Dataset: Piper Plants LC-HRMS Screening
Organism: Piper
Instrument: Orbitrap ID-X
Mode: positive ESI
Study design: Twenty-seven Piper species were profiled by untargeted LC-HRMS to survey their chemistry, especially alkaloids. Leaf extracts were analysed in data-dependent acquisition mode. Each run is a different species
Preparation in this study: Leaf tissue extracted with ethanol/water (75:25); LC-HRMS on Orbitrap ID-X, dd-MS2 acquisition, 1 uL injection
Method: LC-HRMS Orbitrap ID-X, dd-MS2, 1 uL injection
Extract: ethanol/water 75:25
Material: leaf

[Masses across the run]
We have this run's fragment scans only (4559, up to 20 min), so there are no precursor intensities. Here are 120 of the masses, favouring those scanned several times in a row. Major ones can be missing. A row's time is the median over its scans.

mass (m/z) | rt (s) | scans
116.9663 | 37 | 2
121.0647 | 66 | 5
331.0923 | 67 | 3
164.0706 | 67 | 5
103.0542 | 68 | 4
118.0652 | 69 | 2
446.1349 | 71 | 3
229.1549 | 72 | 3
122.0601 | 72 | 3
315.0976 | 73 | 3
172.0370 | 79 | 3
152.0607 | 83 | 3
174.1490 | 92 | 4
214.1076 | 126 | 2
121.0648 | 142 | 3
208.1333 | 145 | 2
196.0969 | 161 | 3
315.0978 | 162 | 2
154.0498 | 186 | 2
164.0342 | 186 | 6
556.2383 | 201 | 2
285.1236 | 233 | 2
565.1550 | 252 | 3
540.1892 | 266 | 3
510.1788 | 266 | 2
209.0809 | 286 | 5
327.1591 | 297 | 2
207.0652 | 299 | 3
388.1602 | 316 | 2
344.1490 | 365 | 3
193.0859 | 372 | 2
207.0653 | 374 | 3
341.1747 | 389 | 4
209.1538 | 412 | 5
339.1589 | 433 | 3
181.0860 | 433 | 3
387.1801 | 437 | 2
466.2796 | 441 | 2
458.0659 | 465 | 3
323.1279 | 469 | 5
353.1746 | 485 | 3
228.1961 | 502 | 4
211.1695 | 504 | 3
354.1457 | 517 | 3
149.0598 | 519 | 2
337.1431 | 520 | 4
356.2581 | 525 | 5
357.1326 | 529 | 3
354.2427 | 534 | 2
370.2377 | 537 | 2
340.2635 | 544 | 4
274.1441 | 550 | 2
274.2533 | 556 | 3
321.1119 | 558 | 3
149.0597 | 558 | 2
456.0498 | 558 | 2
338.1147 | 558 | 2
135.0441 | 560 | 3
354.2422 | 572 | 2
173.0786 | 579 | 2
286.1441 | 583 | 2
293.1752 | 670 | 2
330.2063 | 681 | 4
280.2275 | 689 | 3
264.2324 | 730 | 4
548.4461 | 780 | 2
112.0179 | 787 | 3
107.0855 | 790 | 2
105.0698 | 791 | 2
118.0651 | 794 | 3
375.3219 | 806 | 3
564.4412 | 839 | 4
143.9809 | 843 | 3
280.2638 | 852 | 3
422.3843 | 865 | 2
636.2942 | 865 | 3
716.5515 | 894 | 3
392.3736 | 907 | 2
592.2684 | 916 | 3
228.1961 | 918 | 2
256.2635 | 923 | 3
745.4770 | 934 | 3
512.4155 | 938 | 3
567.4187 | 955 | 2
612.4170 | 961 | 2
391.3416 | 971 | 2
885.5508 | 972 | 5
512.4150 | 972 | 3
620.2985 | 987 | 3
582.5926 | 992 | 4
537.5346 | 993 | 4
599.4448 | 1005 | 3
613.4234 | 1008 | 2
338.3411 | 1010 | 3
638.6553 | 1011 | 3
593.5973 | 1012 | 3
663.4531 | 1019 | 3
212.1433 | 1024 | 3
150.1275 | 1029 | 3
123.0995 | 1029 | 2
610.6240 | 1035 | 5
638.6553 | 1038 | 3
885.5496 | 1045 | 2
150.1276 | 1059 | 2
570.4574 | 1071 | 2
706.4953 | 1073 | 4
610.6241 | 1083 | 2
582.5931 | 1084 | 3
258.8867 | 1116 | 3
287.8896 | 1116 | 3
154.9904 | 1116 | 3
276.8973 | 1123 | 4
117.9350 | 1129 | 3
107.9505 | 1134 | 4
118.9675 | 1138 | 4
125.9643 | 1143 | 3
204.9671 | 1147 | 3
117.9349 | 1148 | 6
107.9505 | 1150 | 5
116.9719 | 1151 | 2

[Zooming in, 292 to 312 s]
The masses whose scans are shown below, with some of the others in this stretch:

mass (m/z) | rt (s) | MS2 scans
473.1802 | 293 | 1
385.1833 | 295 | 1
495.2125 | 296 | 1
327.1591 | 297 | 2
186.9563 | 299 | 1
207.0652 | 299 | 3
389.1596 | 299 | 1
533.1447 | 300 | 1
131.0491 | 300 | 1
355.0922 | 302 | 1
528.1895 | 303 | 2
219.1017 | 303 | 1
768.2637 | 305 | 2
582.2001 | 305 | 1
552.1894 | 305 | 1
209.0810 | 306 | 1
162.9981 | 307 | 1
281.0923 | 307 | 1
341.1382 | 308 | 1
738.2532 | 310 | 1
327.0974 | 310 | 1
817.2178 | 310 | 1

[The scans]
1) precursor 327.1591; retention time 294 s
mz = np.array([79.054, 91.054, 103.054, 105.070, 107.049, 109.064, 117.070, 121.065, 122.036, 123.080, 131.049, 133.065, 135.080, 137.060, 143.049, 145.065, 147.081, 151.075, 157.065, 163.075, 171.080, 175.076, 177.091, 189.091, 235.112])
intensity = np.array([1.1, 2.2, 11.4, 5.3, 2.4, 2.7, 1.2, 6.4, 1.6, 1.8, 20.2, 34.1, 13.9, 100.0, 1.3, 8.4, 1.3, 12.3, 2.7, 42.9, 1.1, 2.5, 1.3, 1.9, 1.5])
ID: Ion formula C20H23O4+; adduct and structure open.
Fragment ions:
- 103.054 C8H7+
- 105.070 C8H9+
- 121.065 C8H9O+
- 131.049 C9H7O+
- 133.065 C9H9O+
- 135.080 C9H11O+
- 137.060 C8H9O2+
- 145.065 C10H9O+
- 151.075 C9H11O2+
- 163.075 C10H11O2+

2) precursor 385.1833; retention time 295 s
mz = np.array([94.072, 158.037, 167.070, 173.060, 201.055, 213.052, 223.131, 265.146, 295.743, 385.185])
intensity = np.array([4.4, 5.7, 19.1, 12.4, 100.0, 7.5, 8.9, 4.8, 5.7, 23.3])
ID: Tentative composition C17H30NaO8+. A better scan would help confirm this.
Fragment ions:
- 167.070 C9H11O3+
- 173.060 C11H9O2+
- 201.055 C12H9O3+
- 223.131 C11H20NaO3+
- 385.185 C17H30NaO8+ (precursor)

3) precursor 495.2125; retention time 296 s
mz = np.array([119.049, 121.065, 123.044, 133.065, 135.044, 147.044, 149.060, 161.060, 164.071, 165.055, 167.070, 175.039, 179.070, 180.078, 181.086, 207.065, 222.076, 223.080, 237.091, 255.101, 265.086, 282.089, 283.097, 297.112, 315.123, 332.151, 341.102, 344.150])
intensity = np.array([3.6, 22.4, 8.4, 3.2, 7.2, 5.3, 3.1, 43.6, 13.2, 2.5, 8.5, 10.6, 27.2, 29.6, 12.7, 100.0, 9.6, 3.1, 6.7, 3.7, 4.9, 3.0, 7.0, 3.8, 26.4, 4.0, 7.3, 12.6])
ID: Likely formula C27H30N2O7 ([M+H]+, ion C27H31N2O7+).
Fragment ions:
- 121.065 C8H9O+
- 123.044 C7H7O2+
- 135.044 C8H7O2+
- 147.044 C9H7O2+
- 161.060 C10H9O2+
- 164.071 C9H10NO2+
- 167.070 C9H11O3+
- 175.039 C10H7O3+
- 179.070 C10H11O3+
- 180.078 C10H12O3+•
- 181.086 C10H13O3+
- 207.065 C11H11O4+
- 222.076 C11H12NO4+
- 237.091 C16H13O2+
- 265.086 C17H13O3+
- 283.097 C17H15O4+
- 315.123 C18H19O5+
- 341.102 C19H17O6+
- 344.150 C19H22NO5+

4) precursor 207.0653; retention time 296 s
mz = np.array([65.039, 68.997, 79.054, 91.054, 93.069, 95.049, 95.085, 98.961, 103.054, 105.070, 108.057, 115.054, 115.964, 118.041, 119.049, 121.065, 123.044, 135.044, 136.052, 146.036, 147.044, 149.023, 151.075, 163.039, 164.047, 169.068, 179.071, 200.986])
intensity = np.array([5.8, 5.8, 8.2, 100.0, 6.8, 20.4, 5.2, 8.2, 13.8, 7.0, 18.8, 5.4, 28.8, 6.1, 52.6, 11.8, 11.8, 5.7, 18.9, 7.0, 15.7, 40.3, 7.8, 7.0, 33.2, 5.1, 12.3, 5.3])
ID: Ion formula C11H11O4+; adduct and structure open.
Fragment ions:
- 65.039 C5H5+
- 68.997 C3HO2+
- 79.054 C6H7+
- 91.054 C7H7+
- 93.069 C7H9+
- 95.049 C6H7O+
- 103.054 C8H7+
- 105.070 C8H9+
- 108.057 C7H8O+•
- 115.054 C9H7+ (C2H4O4 lost)
- 119.049 C8H7O+ (C3H4O3 lost)
- 121.065 C8H9O+ (C3H2O3 lost)
- 123.044 C7H7O2+ (C4H4O2 lost)
- 135.044 C8H7O2+ (C3H4O2 lost)
- 136.052 C8H8O2+•
- 147.044 C9H7O2+ (C2H4O2 lost)
- 149.023 C8H5O3+ (C3H6O lost)
- 151.075 C9H11O2+ (C2O2 lost)
- 163.039 C9H7O3+ (C2H4O lost)
- 164.047 C9H8O3+•
- 179.071 C10H11O3+ (CO lost)

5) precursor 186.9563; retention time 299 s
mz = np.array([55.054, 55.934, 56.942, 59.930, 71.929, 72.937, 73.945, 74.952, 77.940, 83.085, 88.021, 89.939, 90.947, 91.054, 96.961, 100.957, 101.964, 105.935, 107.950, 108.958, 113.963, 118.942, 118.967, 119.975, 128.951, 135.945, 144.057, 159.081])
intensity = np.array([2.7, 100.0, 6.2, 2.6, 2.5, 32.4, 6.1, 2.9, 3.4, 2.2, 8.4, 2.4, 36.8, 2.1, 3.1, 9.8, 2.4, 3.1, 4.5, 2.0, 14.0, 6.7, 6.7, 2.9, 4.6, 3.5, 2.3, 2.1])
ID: Likely inorganic or metal-containing ion.

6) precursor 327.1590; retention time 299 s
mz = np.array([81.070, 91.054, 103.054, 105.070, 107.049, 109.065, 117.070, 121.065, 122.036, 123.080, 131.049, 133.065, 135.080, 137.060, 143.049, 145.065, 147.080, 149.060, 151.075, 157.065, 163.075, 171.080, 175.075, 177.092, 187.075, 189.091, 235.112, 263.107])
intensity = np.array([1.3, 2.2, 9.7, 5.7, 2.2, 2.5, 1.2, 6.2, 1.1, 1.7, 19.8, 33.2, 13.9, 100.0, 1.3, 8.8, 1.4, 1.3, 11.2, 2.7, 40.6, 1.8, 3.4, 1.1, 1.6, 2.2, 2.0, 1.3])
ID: Ion formula C20H23O4+; adduct and structure open.
Fragment ions:
- 103.054 C8H7+
- 105.070 C8H9+
- 121.065 C8H9O+
- 131.049 C9H7O+
- 133.065 C9H9O+
- 135.080 C9H11O+
- 137.060 C8H9O2+
- 145.065 C10H9O+
- 151.075 C9H11O2+
- 163.075 C10H11O2+

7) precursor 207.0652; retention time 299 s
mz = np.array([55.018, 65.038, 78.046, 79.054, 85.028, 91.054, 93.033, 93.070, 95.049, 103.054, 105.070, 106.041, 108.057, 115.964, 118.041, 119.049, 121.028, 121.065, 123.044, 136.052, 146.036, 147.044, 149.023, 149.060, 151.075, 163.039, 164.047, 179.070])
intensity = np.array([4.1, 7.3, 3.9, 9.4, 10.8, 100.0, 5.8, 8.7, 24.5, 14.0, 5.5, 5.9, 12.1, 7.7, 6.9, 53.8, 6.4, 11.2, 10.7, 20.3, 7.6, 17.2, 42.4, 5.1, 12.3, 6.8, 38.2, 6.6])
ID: Ion formula C11H11O4+; adduct and structure open.
Fragment ions:
- 55.018 C3H3O+
- 65.038 C5H5+
- 79.054 C6H7+
- 85.028 C4H5O2+
- 91.054 C7H7+
- 93.033 C6H5O+
- 93.070 C7H9+
- 95.049 C6H7O+
- 103.054 C8H7+
- 105.070 C8H9+
- 108.057 C7H8O+•
- 119.049 C8H7O+ (C3H4O3 lost)
- 121.028 C7H5O2+ (C4H6O2 lost)
- 121.065 C8H9O+ (C3H2O3 lost)
- 123.044 C7H7O2+ (C4H4O2 lost)
- 136.052 C8H8O2+•
- 147.044 C9H7O2+ (C2H4O2 lost)
- 149.023 C8H5O3+ (C3H6O lost)
- 149.060 C9H9O2+ (C2H2O2 lost)
- 151.075 C9H11O2+ (C2O2 lost)
- 163.039 C9H7O3+ (C2H4O lost)
- 164.047 C9H8O3+•
- 179.070 C10H11O3+ (CO lost)

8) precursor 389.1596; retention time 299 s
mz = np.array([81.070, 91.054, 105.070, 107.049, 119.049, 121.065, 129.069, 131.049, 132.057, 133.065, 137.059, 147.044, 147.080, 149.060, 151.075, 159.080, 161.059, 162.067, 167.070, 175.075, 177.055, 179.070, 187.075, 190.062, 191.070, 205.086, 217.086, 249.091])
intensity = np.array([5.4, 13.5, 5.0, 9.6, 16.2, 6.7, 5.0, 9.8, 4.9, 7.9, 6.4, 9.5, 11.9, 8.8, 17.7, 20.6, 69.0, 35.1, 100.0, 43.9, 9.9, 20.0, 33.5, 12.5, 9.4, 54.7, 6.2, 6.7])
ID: Ion formula C21H25O7+; adduct and structure open.
Fragment ions:
- 81.070 C6H9+
- 91.054 C7H7+
- 105.070 C8H9+
- 107.049 C7H7O+
- 119.049 C8H7O+
- 121.065 C8H9O+
- 129.069 C10H9+
- 131.049 C9H7O+
- 133.065 C9H9O+
- 137.059 C8H9O2+
- 147.044 C9H7O2+
- 147.080 C10H11O+
- 149.060 C9H9O2+
- 151.075 C9H11O2+
- 159.080 C11H11O+
- 161.059 C10H9O2+
- 162.067 C10H10O2+•
- 167.070 C9H11O3+
- 175.075 C11H11O2+
- 177.055 C10H9O3+
- 179.070 C10H11O3+
- 187.075 C12H11O2+
- 190.062 C11H10O3+•
- 191.070 C11H11O3+
- 205.086 C12H13O3+
- 217.086 C13H13O3+

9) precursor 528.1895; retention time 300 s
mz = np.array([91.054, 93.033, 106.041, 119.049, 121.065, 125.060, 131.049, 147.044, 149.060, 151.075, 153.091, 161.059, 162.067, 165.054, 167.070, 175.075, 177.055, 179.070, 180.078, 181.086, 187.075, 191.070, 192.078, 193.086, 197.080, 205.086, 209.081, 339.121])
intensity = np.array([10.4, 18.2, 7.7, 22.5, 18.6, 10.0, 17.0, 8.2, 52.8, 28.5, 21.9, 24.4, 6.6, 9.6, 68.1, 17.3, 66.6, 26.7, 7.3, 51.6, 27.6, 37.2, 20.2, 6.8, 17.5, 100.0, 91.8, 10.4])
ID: Tentative composition C24H34NO10S+.
Fragment ions:
- 91.054 C7H7+
- 93.033 C6H5O+
- 119.049 C8H7O+
- 121.065 C8H9O+
- 125.060 C7H9O2+
- 131.049 C9H7O+
- 147.044 C9H7O2+
- 149.060 C9H9O2+
- 151.075 C9H11O2+
- 153.091 C9H13O2+
- 161.059 C10H9O2+
- 165.054 C9H9O3+
- 167.070 C9H11O3+
- 175.075 C11H11O2+
- 177.055 C10H9O3+
- 179.070 C10H11O3+
- 181.086 C10H13O3+
- 187.075 C12H11O2+
- 191.070 C11H11O3+
- 192.078 C11H12O3+•
- 193.086 C11H13O3+
- 197.080 C10H13O4+
- 205.086 C12H13O3+
- 209.081 C11H13O4+

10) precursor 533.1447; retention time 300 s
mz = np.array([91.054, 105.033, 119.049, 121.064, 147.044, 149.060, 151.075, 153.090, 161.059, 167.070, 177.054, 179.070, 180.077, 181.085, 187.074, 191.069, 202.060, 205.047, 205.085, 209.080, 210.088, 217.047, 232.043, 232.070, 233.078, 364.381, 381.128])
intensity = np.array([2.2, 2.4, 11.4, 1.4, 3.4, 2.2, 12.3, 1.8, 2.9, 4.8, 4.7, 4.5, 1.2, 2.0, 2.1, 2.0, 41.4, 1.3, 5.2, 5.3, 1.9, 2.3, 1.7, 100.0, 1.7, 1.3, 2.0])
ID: Tentative composition C24H30NaO10S+.
Fragment ions:
- 119.049 C8H7O+
- 151.075 C9H11O2+
- 167.070 C9H11O3+
- 177.054 C10H9O3+
- 179.070 C10H11O3+
- 202.060 C10H11NaO3+•
- 205.085 C12H13O3+
- 209.080 C11H13O4+
- 232.070 C11H13NaO4+•

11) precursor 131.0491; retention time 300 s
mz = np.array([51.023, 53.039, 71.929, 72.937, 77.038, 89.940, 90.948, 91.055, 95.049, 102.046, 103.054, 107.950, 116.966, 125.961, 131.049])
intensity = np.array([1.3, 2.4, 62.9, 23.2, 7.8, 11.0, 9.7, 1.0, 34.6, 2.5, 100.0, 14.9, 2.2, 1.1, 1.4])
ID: Ion formula C9H7O+; adduct and structure open.

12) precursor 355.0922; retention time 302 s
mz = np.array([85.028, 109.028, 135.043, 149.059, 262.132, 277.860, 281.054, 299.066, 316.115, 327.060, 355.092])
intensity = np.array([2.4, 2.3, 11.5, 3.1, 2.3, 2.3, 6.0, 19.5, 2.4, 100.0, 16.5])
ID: Losses from the precursor: C2H4 to 327.060. Ranked ion formulas (unconfirmed): C18H15N2O6+, score 0.73; C14H21NaO7P+, score 0.19. Top candidate: [M+H]+ of C18H14N2O6. If C18H15N2O6+: fragments: 327.060 C16H11N2O6+, 299.066 C15H11N2O5+, 281.054 C15H9N2O4+, 135.043 C8H7O2+.

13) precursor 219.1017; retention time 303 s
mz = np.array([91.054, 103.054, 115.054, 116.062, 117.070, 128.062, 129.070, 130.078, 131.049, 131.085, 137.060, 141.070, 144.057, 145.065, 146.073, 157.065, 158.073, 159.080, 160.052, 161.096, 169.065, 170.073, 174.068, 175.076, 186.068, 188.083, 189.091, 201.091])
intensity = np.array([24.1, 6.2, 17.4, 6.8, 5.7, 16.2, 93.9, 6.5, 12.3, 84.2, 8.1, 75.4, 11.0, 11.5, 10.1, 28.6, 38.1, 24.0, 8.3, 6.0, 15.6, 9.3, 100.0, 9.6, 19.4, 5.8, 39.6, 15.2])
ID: Ion formula C13H15O3+; adduct and structure open.
Fragment ions:
- 91.054 C7H7+
- 103.054 C8H7+
- 115.054 C9H7+
- 117.070 C9H9+
- 128.062 C10H8+•
- 129.070 C10H9+ (C3H6O3 lost)
- 131.049 C9H7O+ (C4H8O2 lost)
- 131.085 C10H11+ (C3H4O3 lost)
- 137.060 C8H9O2+ (C5H6O lost)
- 141.070 C11H9+ (C2H6O3 lost)
- 144.057 C10H8O+•
- 145.065 C10H9O+ (C3H6O2 lost)
- 146.073 C10H10O+•
- 157.065 C11H9O+ (C2H6O2 lost)
- 158.073 C11H10O+•
- 159.080 C11H11O+ (C2H4O2 lost)
- 161.096 C11H13O+ (C2H2O2 lost)
- 169.065 C12H9O+
- 174.068 C11H10O2+•
- 175.076 C11H11O2+ (C2H4O lost)
- 186.068 C12H10O2+•
- 189.091 C12H13O2+ (CH2O lost)
- 201.091 C13H13O2+ (H2O lost)

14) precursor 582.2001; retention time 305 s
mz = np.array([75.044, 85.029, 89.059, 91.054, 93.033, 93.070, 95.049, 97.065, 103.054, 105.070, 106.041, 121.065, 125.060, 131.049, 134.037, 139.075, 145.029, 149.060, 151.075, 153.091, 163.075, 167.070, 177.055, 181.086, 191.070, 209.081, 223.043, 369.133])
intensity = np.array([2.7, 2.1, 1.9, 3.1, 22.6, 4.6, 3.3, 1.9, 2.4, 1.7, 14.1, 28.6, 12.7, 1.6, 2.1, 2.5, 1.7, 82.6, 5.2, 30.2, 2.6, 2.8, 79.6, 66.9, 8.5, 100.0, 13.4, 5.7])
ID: By mass alone: 153.091 C9H13O2+, 151.075 C9H11O2+, 125.060 C7H9O2+, 121.065 C8H9O+, 93.033 C6H5O+. Ranked ion formulas (unconfirmed): C21H37NNaO16+, score 0.22; C27H36NO11S+, score 0.17.

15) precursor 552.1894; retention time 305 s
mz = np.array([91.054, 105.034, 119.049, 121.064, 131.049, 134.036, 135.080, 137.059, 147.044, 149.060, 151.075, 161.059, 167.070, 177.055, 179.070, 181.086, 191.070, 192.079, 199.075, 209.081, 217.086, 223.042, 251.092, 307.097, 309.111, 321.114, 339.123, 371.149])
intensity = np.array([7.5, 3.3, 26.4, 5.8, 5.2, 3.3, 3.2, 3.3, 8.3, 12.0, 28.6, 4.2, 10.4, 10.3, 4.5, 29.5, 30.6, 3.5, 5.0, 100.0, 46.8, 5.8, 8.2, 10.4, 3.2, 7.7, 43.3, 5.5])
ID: By mass alone: 167.070 C9H11O3+, 121.064 C8H9O+, 91.054 C7H7+.

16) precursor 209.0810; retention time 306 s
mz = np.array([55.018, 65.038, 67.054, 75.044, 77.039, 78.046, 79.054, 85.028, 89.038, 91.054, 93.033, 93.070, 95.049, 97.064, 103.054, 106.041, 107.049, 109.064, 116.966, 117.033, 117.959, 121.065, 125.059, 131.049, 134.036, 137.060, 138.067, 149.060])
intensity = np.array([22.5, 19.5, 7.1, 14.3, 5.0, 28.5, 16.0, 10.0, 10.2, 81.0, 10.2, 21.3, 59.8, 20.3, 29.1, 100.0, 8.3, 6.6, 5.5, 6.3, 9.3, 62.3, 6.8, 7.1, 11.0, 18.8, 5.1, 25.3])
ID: Ion formula C11H13O4+; adduct and structure open.
Fragment ions:
- 55.018 C3H3O+
- 65.038 C5H5+
- 67.054 C5H7+
- 75.044 C3H7O2+
- 77.039 C6H5+
- 78.046 C6H6+•
- 79.054 C6H7+
- 85.028 C4H5O2+
- 89.038 C7H5+
- 91.054 C7H7+
- 93.033 C6H5O+
- 93.070 C7H9+
- 95.049 C6H7O+
- 97.064 C6H9O+
- 103.054 C8H7+
- 106.041 C7H6O+•
- 107.049 C7H7O+
- 109.064 C7H9O+
- 117.033 C8H5O+ (C3H8O3 lost)
- 121.065 C8H9O+ (C3H4O3 lost)
- 125.059 C7H9O2+ (C4H4O2 lost)
- 131.049 C9H7O+ (C2H6O3 lost)
- 134.036 C8H6O2+•
- 137.060 C8H9O2+ (C3H4O2 lost)
- 149.060 C9H9O2+ (C2H4O2 lost)

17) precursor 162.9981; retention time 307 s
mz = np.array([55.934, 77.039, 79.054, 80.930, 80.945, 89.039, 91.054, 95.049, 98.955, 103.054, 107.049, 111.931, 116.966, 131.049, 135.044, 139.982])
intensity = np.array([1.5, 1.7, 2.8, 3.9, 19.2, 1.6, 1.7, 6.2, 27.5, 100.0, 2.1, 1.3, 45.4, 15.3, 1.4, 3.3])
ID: Likely inorganic or metal-containing ion. A better scan would help confirm this.

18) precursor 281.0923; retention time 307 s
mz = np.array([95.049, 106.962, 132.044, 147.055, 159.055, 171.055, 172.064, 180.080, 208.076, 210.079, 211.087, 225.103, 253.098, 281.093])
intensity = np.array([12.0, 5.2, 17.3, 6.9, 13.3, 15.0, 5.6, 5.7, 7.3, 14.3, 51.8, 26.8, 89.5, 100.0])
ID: Likely formula C16H12N2O3 ([M+H]+, ion C16H13N2O3+).
Fragment ions:
- 95.049 C6H7O+
- 132.044 C8H6NO+
- 147.055 C8H7N2O+
- 159.055 C9H7N2O+
- 171.055 C10H7N2O+
- 180.080 C13H10N+
- 208.076 C14H10NO+ (C2H3NO2 lost)
- 210.079 C13H10N2O+•
- 211.087 C13H11N2O+ (C3H2O2 lost)
- 225.103 C14H13N2O+ (C2O2 lost)
- 253.098 C15H13N2O2+ (CO lost)
- 281.093 C16H13N2O3+ (precursor)

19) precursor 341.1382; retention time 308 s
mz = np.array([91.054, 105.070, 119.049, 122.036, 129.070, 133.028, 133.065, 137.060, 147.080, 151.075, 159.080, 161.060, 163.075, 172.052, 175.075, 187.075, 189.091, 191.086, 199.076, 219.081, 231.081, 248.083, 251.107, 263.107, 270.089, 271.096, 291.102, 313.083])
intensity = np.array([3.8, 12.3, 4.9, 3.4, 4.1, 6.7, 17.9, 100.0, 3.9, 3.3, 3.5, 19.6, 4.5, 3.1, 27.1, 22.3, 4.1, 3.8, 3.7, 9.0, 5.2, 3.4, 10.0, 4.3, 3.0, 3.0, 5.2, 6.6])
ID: Ion formula C20H21O5+; adduct and structure open.
Fragment ions:
- 105.070 C8H9+
- 119.049 C8H7O+
- 129.070 C10H9+
- 133.028 C8H5O2+
- 133.065 C9H9O+
- 137.060 C8H9O2+
- 161.060 C10H9O2+
- 163.075 C10H11O2+
- 175.075 C11H11O2+
- 187.075 C12H11O2+
- 189.091 C12H13O2+
- 219.081 C16H11O+
- 251.107 C17H15O2+ (C3H6O3 lost)
- 263.107 C18H15O2+ (C2H6O3 lost)

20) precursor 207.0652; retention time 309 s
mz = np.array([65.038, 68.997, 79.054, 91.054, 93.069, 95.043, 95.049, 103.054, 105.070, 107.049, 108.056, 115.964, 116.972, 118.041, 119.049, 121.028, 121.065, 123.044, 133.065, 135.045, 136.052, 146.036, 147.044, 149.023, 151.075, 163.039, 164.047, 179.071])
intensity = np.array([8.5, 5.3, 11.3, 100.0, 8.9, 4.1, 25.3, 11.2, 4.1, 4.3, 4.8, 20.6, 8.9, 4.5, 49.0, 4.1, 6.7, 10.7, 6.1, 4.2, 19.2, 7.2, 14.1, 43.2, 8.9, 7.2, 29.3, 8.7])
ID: Ion formula C11H11O4+; adduct and structure open.
Fragment ions:
- 65.038 C5H5+
- 68.997 C3HO2+
- 79.054 C6H7+
- 91.054 C7H7+
- 93.069 C7H9+
- 95.049 C6H7O+
- 103.054 C8H7+
- 105.070 C8H9+
- 107.049 C7H7O+
- 119.049 C8H7O+ (C3H4O3 lost)
- 121.028 C7H5O2+ (C4H6O2 lost)
- 121.065 C8H9O+ (C3H2O3 lost)
- 123.044 C7H7O2+ (C4H4O2 lost)
- 133.065 C9H9O+ (C2H2O3 lost)
- 135.045 C8H7O2+ (C3H4O2 lost)
- 136.052 C8H8O2+•
- 147.044 C9H7O2+ (C2H4O2 lost)
- 149.023 C8H5O3+ (C3H6O lost)
- 151.075 C9H11O2+ (C2O2 lost)
- 163.039 C9H7O3+ (C2H4O lost)
- 164.047 C9H8O3+•
- 179.071 C10H11O3+ (CO lost)

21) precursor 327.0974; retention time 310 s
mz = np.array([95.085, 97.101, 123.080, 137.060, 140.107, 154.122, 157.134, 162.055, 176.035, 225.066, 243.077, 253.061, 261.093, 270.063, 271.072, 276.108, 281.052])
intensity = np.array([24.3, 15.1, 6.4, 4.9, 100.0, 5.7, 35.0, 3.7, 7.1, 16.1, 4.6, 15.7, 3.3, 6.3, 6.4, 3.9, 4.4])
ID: By mass alone: 123.080 C8H11O+, 97.101 C7H13+, 95.085 C7H11+.

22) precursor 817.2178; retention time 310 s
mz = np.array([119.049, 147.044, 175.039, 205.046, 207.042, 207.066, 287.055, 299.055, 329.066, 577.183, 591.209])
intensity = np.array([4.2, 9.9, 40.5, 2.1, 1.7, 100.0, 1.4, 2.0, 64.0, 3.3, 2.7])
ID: Tentatively 7-O-(6-sinapoylglucosyl)isoorientin, COc1cc(C=CC(=O)OCC2OC(Oc3cc4oc(-c5ccc(O)c(O)c5)cc(=O)c4c(O)c3C3OC(CO)C(O)C(O)C3O)C(O)C(O)C2O)cc(OC)c1O or a related isomer (C38H40O20, [M+H]+). Likely class: Flavonoids.
Ranked candidates for C38H40O20 [M+H]+:
- 7-O-(6-sinapoylglucosyl)isoorientin, COc1cc(C=CC(=O)OCC2OC(Oc3cc4oc(-c5ccc(O)c(O)c5)cc(=O)c4c(O)c3C3OC(CO)C(O)C(O)C3O)C(O)C(O)C2O)cc(OC)c1O 0.07
- COc1cc(C=CC(=O)OCC2OC(OC3C(c4c(O)cc5oc(-c6ccc(O)c(O)c6)cc(=O)c5c4O)OC(CO)C(O)C3O)C(O)C(O)C2O)cc(OC)c1O (in silico) 0.05
- not listed 0.88
Fragment ions:
- 119.049 C8H7O+
- 147.044 C9H7O2+
- 175.039 C10H7O3+
- 207.066 C11H11O4+
- 329.066 C17H13O7+

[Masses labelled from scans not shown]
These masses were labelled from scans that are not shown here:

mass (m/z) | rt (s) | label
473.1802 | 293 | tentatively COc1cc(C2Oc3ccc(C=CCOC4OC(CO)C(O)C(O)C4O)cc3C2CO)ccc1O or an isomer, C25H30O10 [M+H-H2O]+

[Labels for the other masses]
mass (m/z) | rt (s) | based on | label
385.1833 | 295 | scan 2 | tentatively C17H30NaO8+
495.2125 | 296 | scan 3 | probably C27H30N2O7 [M+H]+
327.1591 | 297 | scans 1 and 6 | C20H23O4+
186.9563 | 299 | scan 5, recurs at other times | probably an inorganic or metal-containing ion (perhaps background, or a peak's tail)
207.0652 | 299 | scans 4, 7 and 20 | C11H11O4+
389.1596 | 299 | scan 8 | C21H25O7+
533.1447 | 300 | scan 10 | tentatively C24H30NaO10S+
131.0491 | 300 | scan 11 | probably C9H7O+
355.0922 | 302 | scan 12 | unassigned
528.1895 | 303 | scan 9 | tentatively C24H34NO10S+
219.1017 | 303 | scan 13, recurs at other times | C13H15O3+ (perhaps background, or a peak's tail)
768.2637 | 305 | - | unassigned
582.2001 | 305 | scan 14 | unassigned
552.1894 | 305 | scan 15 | unassigned
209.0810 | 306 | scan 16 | C11H13O4+
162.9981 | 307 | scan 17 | probably an inorganic or metal-containing ion
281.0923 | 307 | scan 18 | probably C16H12N2O3 [M+H]+
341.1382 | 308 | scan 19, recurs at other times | C20H21O5+ (perhaps background, or a peak's tail)
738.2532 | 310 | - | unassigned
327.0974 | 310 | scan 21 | unassigned
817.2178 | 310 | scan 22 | tentatively 7-O-(6-sinapoylglucosyl)isoorientin or an isomer, C38H40O20 [M+H]+